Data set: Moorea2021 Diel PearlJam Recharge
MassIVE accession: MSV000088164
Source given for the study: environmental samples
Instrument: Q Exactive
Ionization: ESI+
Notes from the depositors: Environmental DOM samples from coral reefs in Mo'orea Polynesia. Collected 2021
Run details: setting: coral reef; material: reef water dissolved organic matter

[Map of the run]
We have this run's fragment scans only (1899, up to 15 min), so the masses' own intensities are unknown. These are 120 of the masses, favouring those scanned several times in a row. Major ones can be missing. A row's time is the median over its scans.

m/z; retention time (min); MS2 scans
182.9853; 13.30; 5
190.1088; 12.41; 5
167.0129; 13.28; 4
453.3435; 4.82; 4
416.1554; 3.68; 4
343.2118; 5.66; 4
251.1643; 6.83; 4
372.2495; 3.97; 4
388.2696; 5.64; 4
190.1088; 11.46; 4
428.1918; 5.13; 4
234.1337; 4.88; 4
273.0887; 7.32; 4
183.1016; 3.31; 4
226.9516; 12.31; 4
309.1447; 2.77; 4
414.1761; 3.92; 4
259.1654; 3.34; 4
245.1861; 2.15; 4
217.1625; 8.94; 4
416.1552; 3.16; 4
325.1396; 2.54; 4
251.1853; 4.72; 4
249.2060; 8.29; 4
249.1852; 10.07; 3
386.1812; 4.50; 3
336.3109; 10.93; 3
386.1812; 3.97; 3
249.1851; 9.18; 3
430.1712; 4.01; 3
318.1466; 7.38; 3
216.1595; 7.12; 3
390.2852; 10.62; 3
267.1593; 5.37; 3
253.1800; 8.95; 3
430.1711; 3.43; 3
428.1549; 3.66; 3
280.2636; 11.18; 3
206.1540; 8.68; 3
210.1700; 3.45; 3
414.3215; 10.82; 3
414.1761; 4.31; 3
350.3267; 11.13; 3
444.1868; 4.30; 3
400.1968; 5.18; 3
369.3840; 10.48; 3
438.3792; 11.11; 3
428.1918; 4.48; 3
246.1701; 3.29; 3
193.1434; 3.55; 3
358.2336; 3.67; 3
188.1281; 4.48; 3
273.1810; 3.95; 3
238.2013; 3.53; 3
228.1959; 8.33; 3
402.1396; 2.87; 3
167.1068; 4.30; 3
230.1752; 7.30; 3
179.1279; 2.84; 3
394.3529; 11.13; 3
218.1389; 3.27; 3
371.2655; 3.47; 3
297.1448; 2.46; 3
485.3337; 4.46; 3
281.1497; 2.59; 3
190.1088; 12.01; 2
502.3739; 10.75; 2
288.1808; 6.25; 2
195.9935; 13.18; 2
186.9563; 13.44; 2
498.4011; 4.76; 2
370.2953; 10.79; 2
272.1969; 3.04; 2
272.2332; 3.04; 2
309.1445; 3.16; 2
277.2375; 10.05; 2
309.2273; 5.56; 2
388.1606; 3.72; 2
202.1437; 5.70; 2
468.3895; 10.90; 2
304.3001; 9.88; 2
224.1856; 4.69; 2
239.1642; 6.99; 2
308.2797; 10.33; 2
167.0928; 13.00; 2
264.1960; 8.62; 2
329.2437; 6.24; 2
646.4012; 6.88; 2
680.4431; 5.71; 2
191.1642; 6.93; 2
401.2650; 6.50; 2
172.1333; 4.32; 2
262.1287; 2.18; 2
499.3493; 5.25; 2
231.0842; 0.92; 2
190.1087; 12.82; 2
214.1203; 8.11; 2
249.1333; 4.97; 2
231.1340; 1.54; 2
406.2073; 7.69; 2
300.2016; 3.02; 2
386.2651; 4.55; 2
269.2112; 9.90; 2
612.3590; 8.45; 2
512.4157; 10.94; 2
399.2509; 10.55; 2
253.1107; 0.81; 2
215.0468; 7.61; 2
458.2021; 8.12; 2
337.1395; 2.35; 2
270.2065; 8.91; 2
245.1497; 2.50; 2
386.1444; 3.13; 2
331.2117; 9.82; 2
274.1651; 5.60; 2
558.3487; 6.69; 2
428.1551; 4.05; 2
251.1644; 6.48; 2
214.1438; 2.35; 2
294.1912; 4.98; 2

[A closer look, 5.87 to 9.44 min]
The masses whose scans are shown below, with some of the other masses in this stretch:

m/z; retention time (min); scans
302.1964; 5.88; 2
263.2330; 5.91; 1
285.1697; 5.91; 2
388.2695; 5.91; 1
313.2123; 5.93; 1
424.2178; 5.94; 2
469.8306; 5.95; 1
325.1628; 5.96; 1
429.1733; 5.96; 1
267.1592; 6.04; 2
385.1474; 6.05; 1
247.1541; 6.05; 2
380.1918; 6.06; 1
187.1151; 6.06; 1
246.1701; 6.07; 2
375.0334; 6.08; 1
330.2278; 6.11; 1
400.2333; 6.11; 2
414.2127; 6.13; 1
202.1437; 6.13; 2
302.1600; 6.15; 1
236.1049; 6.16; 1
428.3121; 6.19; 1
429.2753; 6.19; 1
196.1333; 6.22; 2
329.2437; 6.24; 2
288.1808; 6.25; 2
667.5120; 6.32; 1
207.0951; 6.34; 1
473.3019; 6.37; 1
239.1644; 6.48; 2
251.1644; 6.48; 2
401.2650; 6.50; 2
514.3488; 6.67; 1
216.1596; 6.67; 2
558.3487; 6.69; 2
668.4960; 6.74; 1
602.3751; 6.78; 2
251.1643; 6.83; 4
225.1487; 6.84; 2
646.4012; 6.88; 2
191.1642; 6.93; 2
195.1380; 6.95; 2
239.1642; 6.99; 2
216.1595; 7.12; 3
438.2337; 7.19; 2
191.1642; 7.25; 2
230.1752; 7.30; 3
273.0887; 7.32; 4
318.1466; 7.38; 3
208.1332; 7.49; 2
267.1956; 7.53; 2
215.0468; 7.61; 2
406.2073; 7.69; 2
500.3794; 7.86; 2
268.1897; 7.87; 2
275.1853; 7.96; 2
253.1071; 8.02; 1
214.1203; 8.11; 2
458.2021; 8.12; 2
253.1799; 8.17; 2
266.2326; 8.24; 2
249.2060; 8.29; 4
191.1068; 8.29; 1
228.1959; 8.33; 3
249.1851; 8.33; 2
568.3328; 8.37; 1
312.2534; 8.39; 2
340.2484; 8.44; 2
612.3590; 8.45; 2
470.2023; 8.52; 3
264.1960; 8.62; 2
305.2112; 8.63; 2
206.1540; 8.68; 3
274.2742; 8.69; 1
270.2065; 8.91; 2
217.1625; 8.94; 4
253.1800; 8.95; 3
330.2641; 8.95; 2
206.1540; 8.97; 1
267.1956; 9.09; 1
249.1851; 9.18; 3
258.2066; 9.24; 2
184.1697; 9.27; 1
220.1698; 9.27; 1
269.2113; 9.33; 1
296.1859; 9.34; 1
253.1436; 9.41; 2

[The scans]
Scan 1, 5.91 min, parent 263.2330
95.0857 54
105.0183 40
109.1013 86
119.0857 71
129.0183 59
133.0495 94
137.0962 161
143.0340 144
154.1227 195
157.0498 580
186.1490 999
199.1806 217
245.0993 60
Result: Not annotated.

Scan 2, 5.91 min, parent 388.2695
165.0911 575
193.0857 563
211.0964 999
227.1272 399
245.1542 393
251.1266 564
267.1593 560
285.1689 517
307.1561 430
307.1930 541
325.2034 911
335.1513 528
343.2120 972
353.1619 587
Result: Tentative composition C20H38NO6+. A better scan would help confirm this.

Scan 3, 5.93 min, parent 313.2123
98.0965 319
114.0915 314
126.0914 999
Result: The ion is C16H29N2O4+.
Peak assignments: 126.0914 C7H12NO+ | 114.0915 C6H12NO+ | 98.0965 C6H12N+

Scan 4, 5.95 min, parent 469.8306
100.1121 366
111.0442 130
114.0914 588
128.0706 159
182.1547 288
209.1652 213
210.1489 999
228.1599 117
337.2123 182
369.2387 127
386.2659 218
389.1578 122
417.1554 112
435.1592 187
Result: Small ions: 128.0706 C6H10NO2+, 114.0914 C6H12NO+, 111.0442 C6H7O2+, 100.1121 C6H14N+.

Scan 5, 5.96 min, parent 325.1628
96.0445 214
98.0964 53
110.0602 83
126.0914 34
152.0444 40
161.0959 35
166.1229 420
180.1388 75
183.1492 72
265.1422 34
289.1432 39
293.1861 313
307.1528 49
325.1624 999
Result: Tentative composition C15H26NaO6+. The call may need more than this one scan.

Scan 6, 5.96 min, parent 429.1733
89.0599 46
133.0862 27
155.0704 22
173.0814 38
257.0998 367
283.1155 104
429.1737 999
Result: [M+Na]+ of C18H30O10; a weak lead is O=C(O)CCCCC(=O)OCCOCCOCCOC(=O)CCCCC(=O)O or something close to it.
Peak assignments: 429.1737 C18H30NaO10+ (precursor) | 283.1155 C12H20NaO6+ | 257.0998 C10H18NaO6+ | 173.0814 C8H13O4+ | 155.0704 C8H11O3+ | 133.0862 C6H13O3+ | 89.0599 C4H9O2+
Structure candidates for C18H30O10 [M+Na]+, most likely first: O=C(O)CCCCC(=O)OCCOCCOCCOC(=O)CCCCC(=O)O (38%) | other (62%)

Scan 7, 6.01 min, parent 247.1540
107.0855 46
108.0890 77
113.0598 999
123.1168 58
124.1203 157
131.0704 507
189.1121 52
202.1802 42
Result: Ion C12H23O5+, likely [M+H]+ of C12H22O5; structure open.
Peak assignments: 189.1121 C9H17O4+ loss of C3H6O | 131.0704 C6H11O3+ | 123.1168 C9H15+ | 113.0598 C6H9O2+ | 107.0855 C8H11+

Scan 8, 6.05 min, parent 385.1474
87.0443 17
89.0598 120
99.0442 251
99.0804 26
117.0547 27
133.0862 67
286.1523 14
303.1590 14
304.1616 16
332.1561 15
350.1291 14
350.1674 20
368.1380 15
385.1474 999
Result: Tentative composition C16H26NaO9+.
Peak assignments: 385.1474 C16H26NaO9+ (precursor) | 133.0862 C6H13O3+ | 117.0547 C5H9O3+ | 99.0804 C6H11O+ | 99.0442 C5H7O2+ | 89.0598 C4H9O2+ | 87.0443 C4H7O2+

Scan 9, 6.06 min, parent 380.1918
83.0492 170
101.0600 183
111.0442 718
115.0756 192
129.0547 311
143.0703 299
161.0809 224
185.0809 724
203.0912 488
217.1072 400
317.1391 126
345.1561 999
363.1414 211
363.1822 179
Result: Ion C16H30NO9+, likely [M+NH4]+ of C16H26O9; structure open. Likely class: Glycerolipids.
Peak assignments: 217.1072 C10H17O5+ | 203.0912 C9H15O5+ | 185.0809 C9H13O4+ | 161.0809 C7H13O4+ | 143.0703 C7H11O3+ | 129.0547 C6H9O3+ | 115.0756 C6H11O2+ | 111.0442 C6H7O2+ | 101.0600 C5H9O2+ | 83.0492 C5H7O+

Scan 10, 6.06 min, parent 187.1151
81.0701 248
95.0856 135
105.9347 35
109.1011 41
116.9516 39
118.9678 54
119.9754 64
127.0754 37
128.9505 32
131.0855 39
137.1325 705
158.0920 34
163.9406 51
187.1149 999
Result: Ion C10H19OS+, likely [M+H]+ of C10H18OS; structure open.
Peak assignments: 187.1149 C10H19OS+ (precursor) | 137.1325 C10H17+ loss of H2OS | 109.1011 C8H13+ loss of C2H6OS | 95.0856 C7H11+ loss of C3H8OS | 81.0701 C6H9+
Structure candidates for C10H18OS [M+H]+, most likely first: 1,7,7-trimethyl-2-sulfanyloxybicyclo[2.2.1]heptane, CC1(C)C2CCC1(C)C(OS)C2 (10%) | 2-hydroxysulfanyl-1,7,7-trimethylbicyclo[2.2.1]heptane, CC1(C)C2CCC1(C)C(SO)C2 (9%) | other (81%)

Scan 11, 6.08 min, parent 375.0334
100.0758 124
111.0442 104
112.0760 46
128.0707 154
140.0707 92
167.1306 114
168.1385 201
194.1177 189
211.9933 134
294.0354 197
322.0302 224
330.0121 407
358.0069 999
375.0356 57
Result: Mass differences fit NH3 to 358.0069, CH3NO to 330.0121. Formula candidates: C15H17Cl2N2O3S+ 0.66. Top candidate: [M+H]+ of C15H16Cl2N2O3S. Assuming C15H17Cl2N2O3S+: peaks explained: 358.0069 C15H14Cl2NO3S+, 330.0121 C14H14Cl2NO2S+, 294.0354 C14H13ClNO2S+, 211.9933 C9H7ClNOS+, 194.1177 C11H16NO2+, 140.0707 C7H10NO2+, 128.0707 C6H10NO2+, 112.0760 C6H10NO+, 111.0442 C6H7O2+, 100.0758 C5H10NO+.

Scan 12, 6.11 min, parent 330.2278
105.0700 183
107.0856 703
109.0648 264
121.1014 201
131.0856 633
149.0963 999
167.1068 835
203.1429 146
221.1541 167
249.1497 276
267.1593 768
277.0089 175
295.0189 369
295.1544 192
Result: Ion C17H32NO5+, likely [M+NH4]+ of C17H28O5; structure open.
Peak assignments: 267.1593 C15H23O4+ | 249.1497 C15H21O3+ | 221.1541 C14H21O2+ | 203.1429 C14H19O+ | 167.1068 C10H15O2+ | 149.0963 C10H13O+ | 131.0856 C10H11+ | 121.1014 C9H13+ | 109.0648 C7H9O+ | 107.0856 C8H11+ | 105.0700 C8H9+

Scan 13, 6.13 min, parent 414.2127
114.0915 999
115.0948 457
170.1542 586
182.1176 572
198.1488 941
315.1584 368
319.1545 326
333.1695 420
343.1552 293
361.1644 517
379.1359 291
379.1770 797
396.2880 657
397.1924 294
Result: Tentative composition C20H32NO8+.
Peak assignments: 361.1644 C20H25O6+ loss of 2 H2O + NH3 | 343.1552 C20H23O5+ | 333.1695 C19H25O5+ | 319.1545 C18H23O5+ | 198.1488 C11H20NO2+ | 182.1176 C10H16NO2+ | 170.1542 C10H20NO+

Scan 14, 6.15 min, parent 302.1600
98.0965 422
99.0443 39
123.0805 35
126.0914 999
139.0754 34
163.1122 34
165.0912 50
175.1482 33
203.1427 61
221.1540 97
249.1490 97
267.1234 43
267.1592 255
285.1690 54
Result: Tentative composition C14H24NO6+.
Peak assignments: 267.1234 C14H19O5+ loss of H2O + NH3 | 165.0912 C10H13O2+

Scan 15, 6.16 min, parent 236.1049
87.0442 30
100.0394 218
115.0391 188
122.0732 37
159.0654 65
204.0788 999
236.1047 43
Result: Ion C10H19ClNO3+, likely [M+H]+ of C10H18ClNO3; structure open.
Peak assignments: 236.1047 C10H19ClNO3+ (precursor) | 204.0788 C9H15ClNO2+ loss of CH4O | 115.0391 C5H7O3+ | 100.0394 C4H6NO2+
Structure candidates for C10H18ClNO3 [M+H]+, most likely first: COC(=O)CCC(=O)NCCCCCCl (in silico) (23%) | other (77%)

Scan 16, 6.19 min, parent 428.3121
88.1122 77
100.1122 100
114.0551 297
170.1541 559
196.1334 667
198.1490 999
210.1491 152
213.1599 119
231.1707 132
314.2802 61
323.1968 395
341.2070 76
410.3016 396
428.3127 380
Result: Ion C22H42N3O5+, likely [M+H]+ of C22H41N3O5; structure open. Likely class: Fatty Acyls.
Peak assignments: 428.3127 C22H42N3O5+ (precursor) | 410.3016 C22H40N3O4+ loss of H2O | 341.2070 C17H29N2O5+ loss of C5H13N | 314.2802 C17H36N3O2+ | 231.1707 C11H23N2O3+ | 213.1599 C11H21N2O2+ | 210.1491 C12H20NO2+ | 198.1490 C11H20NO2+ | 196.1334 C11H18NO2+ | 170.1541 C10H20NO+ | 114.0551 C5H8NO2+ | 100.1122 C6H14N+ | 88.1122 C5H14N+

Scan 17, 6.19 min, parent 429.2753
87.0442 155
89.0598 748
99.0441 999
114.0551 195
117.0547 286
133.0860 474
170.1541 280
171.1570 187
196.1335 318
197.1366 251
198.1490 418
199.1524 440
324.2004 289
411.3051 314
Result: Small ions: 170.1541 C10H20NO+, 133.0860 C6H13O3+, 117.0547 C5H9O3+, 114.0551 C5H8NO2+, 99.0441 C5H7O2+, 89.0598 C4H9O2+, 87.0442 C4H7O2+. Often a marker: 133.0860 (polyethylene glycol unit), 89.0598 (polyethylene glycol unit); isomers are possible.

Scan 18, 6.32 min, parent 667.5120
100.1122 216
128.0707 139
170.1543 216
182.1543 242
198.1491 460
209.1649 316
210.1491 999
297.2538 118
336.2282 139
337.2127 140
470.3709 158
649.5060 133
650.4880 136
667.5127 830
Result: Ion C35H67N6O6+, likely [M+H]+ of C35H66N6O6; structure open.
Peak assignments: 667.5127 C35H67N6O6+ (precursor) | 470.3709 C24H48N5O4+ | 337.2127 C18H29N2O4+ | 336.2282 C18H30N3O3+ | 297.2538 C17H33N2O2+ | 210.1491 C12H20NO2+ | 209.1649 C12H21N2O+ | 198.1491 C11H20NO2+ | 182.1543 C11H20NO+ | 170.1543 C10H20NO+ | 128.0707 C6H10NO2+ | 100.1122 C6H14N+

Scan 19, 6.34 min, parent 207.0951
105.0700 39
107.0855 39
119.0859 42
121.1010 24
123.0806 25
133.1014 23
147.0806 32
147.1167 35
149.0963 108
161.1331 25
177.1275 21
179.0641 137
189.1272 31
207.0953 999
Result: Tentative composition C11H15N2S+.
Peak assignments: 207.0953 C11H15N2S+ (precursor) | 179.0641 C9H11N2S+ loss of C2H4 | 147.1167 C11H15+ loss of N2S | 133.1014 C10H13+ loss of CH2N2S | 121.1010 C9H13+ loss of C2H2N2S | 119.0859 C9H11+ loss of C2H4N2S | 107.0855 C8H11+ | 105.0700 C8H9+
Structure candidates for C11H14N2S [M+H]+, most likely first: N,N-diethyl-1,3-benzothiazol-2-amine, CCN(CC)c1nc2ccccc2s1 (14%) | other (86%)

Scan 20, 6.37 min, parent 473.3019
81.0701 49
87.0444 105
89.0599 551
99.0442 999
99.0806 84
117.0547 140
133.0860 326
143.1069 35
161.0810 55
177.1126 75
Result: Small ions: 161.0810 C7H13O4+, 133.0860 C6H13O3+, 117.0547 C5H9O3+, 99.0806 C6H11O+, 99.0442 C5H7O2+, 89.0599 C4H9O2+, 87.0444 C4H7O2+. Often a marker: 133.0860 (polyethylene glycol unit), 89.0599 (polyethylene glycol unit); isomers are possible. Formula candidates: C25H46O6P+ 0.11.

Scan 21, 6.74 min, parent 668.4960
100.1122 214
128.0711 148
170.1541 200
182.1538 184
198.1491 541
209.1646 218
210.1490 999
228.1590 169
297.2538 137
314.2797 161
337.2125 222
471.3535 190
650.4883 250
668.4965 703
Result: Ion C35H66N5O7+, likely [M+H]+ of C35H65N5O7; structure open.
Peak assignments: 668.4965 C35H66N5O7+ (precursor) | 471.3535 C24H47N4O5+ | 337.2125 C18H29N2O4+ | 314.2797 C17H36N3O2+ | 297.2538 C17H33N2O2+ | 228.1590 C12H22NO3+ | 210.1490 C12H20NO2+ | 209.1646 C12H21N2O+ | 198.1491 C11H20NO2+ | 182.1538 C11H20NO+ | 170.1541 C10H20NO+ | 128.0711 C6H10NO2+ | 100.1122 C6H14N+

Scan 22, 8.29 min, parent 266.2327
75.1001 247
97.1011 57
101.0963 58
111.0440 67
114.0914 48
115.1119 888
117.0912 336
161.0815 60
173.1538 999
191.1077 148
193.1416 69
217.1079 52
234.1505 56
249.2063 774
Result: Ion C13H32NO4+, likely [M+NH4]+ of C13H28O4; structure open.
Peak assignments: 249.2063 C13H29O4+ loss of NH3 | 173.1538 C10H21O2+ | 117.0912 C6H13O2+ | 115.1119 C7H15O+ | 101.0963 C6H13O+ | 97.1011 C7H13+

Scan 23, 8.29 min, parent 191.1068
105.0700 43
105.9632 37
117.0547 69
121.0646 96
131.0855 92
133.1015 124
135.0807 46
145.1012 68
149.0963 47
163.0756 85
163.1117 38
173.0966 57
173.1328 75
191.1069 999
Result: The ion is C12H15O2+.
Peak assignments: 191.1069 C12H15O2+ (precursor) | 173.0966 C12H13O+ loss of H2O | 163.1117 C11H15O+ loss of CO | 163.0756 C10H11O2+ loss of C2H4 | 149.0963 C10H13O+ loss of C2H2O | 145.1012 C11H13+ loss of CH2O2 | 135.0807 C9H11O+ loss of C3H4O | 133.1015 C10H13+ loss of C2H2O2 | 131.0855 C10H11+ loss of C2H4O2 | 121.0646 C8H9O+ loss of C4H6O | 105.0700 C8H9+ loss of C4H6O2

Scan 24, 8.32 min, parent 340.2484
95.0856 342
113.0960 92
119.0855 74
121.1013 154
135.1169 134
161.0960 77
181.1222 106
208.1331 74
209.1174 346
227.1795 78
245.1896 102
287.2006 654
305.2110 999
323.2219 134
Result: Ion C19H34NO4+, likely [M+NH4]+ of C19H30O4; structure open.
Peak assignments: 323.2219 C19H31O4+ loss of NH3 | 305.2110 C19H29O3+ loss of H2O + NH3 | 287.2006 C19H27O2+ loss of 2 H2O + NH3 | 245.1896 C17H25O+ | 227.1795 C17H23+ | 209.1174 C12H17O3+ | 208.1331 C12H18NO2+ | 181.1222 C11H17O2+ | 161.0960 C11H13O+ | 135.1169 C10H15+ | 121.1013 C9H13+ | 119.0855 C9H11+ | 113.0960 C7H13O+ | 95.0856 C7H11+

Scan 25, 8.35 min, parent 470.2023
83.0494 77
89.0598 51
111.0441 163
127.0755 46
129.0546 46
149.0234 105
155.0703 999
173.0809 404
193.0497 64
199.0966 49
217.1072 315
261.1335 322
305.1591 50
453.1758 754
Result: Ion C22H32NO10+, likely [M+NH4]+ of C22H28O10; structure open.
Peak assignments: 453.1758 C22H29O10+ loss of NH3 | 305.1591 C14H25O7+ | 261.1335 C12H21O6+ | 217.1072 C10H17O5+ | 199.0966 C10H15O4+ | 193.0497 C10H9O4+ | 173.0809 C8H13O4+ | 155.0703 C8H11O3+ | 149.0234 C8H5O3+ | 129.0546 C6H9O3+ | 127.0755 C7H11O2+ | 111.0441 C6H7O2+ | 89.0598 C4H9O2+ | 83.0494 C5H7O+
Structure candidates for C22H28O10 [M+NH4]+, most likely first: O=C1CCCCC(=O)OCCOCCOC(=O)c2ccccc2C(=O)OCCOCCO1 (43%) | O=C1CCCCC(=O)OCCOCCOC(=O)c2cccc(c2)C(=O)OCCOCCO1 (5%) | O=C1CCCCC(=O)OCCOC(=O)c2ccccc2C(=O)OCCOCCOCCO1 (in silico) (4%) | other (48%)

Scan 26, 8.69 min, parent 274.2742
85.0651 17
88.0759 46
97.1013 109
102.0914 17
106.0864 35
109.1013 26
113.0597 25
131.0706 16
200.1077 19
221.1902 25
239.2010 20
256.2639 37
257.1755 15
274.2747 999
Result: The ion is C16H36NO2+.
Peak assignments: 274.2747 C16H36NO2+ (precursor) | 256.2639 C16H34NO+ loss of H2O | 109.1013 C8H13+ | 97.1013 C7H13+ | 85.0651 C5H9O+

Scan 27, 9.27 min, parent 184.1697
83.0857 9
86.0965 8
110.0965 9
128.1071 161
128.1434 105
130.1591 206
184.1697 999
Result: Ion C11H22NO+, likely [M+H]+ of C11H21NO; structure open.
Peak assignments: 184.1697 C11H22NO+ (precursor) | 130.1591 C8H20N+ loss of C3H2O | 128.1434 C8H18N+ loss of C3H4O | 128.1071 C7H14NO+ loss of C4H8 | 110.0965 C7H12N+ loss of C4H10O | 83.0857 C6H11+
Structure candidates for C11H21NO [M+H]+, most likely first: N,N-dibutylprop-2-enamide, C=CC(=O)N(CCCC)CCCC (14%) | other (86%)

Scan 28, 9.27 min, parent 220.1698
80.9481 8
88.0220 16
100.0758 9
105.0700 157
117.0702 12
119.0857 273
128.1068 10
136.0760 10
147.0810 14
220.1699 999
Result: The ion is C14H22NO+.
Peak assignments: 220.1699 C14H22NO+ (precursor) | 147.0810 C10H11O+ loss of C4H11N | 119.0857 C9H11+ | 117.0702 C9H9+ | 105.0700 C8H9+

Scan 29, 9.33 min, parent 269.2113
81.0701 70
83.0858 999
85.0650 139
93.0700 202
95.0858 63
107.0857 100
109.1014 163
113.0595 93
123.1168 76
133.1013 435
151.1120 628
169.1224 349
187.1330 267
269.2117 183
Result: The ion is C16H29O3+.
Peak assignments: 269.2117 C16H29O3+ (precursor) | 187.1330 C10H19O3+ loss of C6H10 | 169.1224 C10H17O2+ | 151.1120 C10H15O+ | 133.1013 C10H13+ | 123.1168 C9H15+ | 113.0595 C6H9O2+ | 109.1014 C8H13+ | 107.0857 C8H11+ | 95.0858 C7H11+ | 93.0700 C7H9+ | 85.0650 C5H9O+ | 83.0858 C6H11+ | 81.0701 C6H9+

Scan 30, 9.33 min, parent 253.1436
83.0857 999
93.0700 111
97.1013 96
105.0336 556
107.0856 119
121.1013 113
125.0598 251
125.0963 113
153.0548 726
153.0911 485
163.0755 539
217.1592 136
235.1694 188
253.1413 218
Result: The ion is C14H21O4+.
Peak assignments: 253.1413 C14H21O4+ (precursor) | 163.0755 C10H11O2+ loss of C4H10O2 | 153.0911 C9H13O2+ | 153.0548 C8H9O3+ | 125.0963 C8H13O+ | 125.0598 C7H9O2+ | 121.1013 C9H13+ | 107.0856 C8H11+ | 105.0336 C7H5O+ | 97.1013 C7H13+ | 93.0700 C7H9+ | 83.0857 C6H11+

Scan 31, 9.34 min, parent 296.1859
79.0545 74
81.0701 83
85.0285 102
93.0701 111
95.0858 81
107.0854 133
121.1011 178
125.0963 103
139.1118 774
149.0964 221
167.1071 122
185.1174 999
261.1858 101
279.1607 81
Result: The ion is C16H26NO4+.
Peak assignments: 185.1174 C10H17O3+ | 167.1071 C10H15O2+ | 149.0964 C10H13O+ | 139.1118 C9H15O+ | 125.0963 C8H13O+ | 121.1011 C9H13+ | 107.0854 C8H11+ | 95.0858 C7H11+ | 93.0701 C7H9+ | 85.0285 C4H5O2+ | 81.0701 C6H9+ | 79.0545 C6H7+

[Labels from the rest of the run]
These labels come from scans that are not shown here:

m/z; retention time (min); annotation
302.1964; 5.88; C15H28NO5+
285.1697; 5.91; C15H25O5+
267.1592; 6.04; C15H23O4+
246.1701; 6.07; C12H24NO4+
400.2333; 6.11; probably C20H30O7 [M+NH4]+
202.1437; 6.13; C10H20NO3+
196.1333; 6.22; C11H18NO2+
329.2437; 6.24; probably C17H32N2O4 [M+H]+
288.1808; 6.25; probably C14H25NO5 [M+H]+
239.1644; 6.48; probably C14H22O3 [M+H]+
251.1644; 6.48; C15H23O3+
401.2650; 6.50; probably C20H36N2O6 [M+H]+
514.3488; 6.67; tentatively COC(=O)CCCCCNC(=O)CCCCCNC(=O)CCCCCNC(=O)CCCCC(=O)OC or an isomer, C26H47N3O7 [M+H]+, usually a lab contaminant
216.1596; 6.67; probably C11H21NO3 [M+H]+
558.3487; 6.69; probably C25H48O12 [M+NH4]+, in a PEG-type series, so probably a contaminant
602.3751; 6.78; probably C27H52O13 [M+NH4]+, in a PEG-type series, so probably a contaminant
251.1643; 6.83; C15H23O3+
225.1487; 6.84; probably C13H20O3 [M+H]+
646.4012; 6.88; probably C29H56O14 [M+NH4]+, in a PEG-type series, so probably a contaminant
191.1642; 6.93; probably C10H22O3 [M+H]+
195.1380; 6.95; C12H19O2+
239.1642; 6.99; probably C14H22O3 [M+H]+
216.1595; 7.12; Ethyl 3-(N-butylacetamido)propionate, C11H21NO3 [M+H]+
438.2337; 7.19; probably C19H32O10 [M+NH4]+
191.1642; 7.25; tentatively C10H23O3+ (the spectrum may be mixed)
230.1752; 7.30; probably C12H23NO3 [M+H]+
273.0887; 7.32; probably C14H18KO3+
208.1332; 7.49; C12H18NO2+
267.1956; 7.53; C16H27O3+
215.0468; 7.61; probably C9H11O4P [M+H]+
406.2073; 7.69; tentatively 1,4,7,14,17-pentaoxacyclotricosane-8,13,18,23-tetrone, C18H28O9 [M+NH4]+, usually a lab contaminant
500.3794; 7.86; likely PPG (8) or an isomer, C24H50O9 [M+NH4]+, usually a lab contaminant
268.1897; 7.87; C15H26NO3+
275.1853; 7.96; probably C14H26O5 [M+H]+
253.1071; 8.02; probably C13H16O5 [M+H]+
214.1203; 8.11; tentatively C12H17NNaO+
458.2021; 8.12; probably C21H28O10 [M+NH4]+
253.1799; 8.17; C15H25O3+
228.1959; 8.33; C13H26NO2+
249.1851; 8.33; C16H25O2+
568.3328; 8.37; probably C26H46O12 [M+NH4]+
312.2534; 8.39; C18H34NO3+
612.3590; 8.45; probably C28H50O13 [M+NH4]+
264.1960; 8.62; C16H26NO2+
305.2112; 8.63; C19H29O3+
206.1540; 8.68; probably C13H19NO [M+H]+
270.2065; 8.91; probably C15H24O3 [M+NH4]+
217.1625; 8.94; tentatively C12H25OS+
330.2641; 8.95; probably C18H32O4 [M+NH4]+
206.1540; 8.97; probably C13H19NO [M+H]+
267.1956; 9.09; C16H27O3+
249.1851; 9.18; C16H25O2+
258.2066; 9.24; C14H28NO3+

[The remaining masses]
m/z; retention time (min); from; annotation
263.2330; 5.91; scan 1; unknown
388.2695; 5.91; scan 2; tentatively C20H38NO6+
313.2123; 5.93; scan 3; C16H29N2O4+
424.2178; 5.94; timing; probably [M+NH4]+ of the molecule that gives 429.1733 (tentatively O=C(O)CCCCC(=O)OCCOCCOCCOC(=O)CCCCC(=O)O or an isomer), usually a lab contaminant
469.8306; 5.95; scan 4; unknown
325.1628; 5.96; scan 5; tentatively C15H26NaO6+
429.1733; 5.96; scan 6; tentatively O=C(O)CCCCC(=O)OCCOCCOCCOC(=O)CCCCC(=O)O or an isomer, C18H30O10 [M+Na]+, usually a lab contaminant
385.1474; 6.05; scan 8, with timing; probably [M+Na]+ of the molecule that gives 380.1918 (C16H26O9)
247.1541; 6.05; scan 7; probably C12H22O5 [M+H]+
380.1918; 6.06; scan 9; probably C16H26O9 [M+NH4]+
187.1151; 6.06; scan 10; probably C10H18OS [M+H]+
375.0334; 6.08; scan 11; unknown
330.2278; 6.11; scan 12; probably C17H28O5 [M+NH4]+
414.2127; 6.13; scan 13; tentatively C20H32NO8+
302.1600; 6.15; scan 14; tentatively C14H24NO6+
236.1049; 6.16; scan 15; probably C10H18ClNO3 [M+H]+
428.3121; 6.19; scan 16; probably C22H41N3O5 [M+H]+
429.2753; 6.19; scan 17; unknown
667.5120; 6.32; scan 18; probably C35H66N6O6 [M+H]+
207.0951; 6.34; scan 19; tentatively C11H15N2S+
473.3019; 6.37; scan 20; unknown
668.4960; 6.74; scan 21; probably C35H65N5O7 [M+H]+
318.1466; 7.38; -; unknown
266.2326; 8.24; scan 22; probably C13H28O4 [M+NH4]+
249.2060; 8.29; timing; probably [M+H]+ of the molecule that gives 266.2326 (C13H28O4)
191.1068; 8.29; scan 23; C12H15O2+
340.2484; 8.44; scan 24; probably C19H30O4 [M+NH4]+
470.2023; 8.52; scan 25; probably C22H28O10 [M+NH4]+
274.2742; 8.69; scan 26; C16H36NO2+
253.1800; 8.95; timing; probably [M+H]+ of the molecule that gives 270.2065 (C15H24O3)
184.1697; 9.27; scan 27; probably C11H21NO [M+H]+
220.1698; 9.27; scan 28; C14H22NO+
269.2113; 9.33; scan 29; C16H29O3+
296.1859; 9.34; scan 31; C16H26NO4+
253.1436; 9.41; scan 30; C14H21O4+

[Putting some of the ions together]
- At 5.96 min, 2 masses probably come from one molecule, tentatively O=C(O)CCCCC(=O)OCCOCCOCCOC(=O)CCCCC(=O)O or an isomer (C18H30O10), usually a lab contaminant: 429.1733 [M+Na]+ and 424.2178 [M+NH4]+.
- At 6.06 min, 2 masses probably come from one molecule, C16H26O9: 380.1918 [M+NH4]+ and 385.1474 [M+Na]+.
- At 8.24 min, 2 masses probably come from one molecule, C13H28O4: 266.2326 [M+NH4]+ and 249.2060 [M+H]+.
- At 8.91 min, 2 masses probably come from one molecule, C15H24O3: 270.2065 [M+NH4]+ and 253.1800 [M+H]+.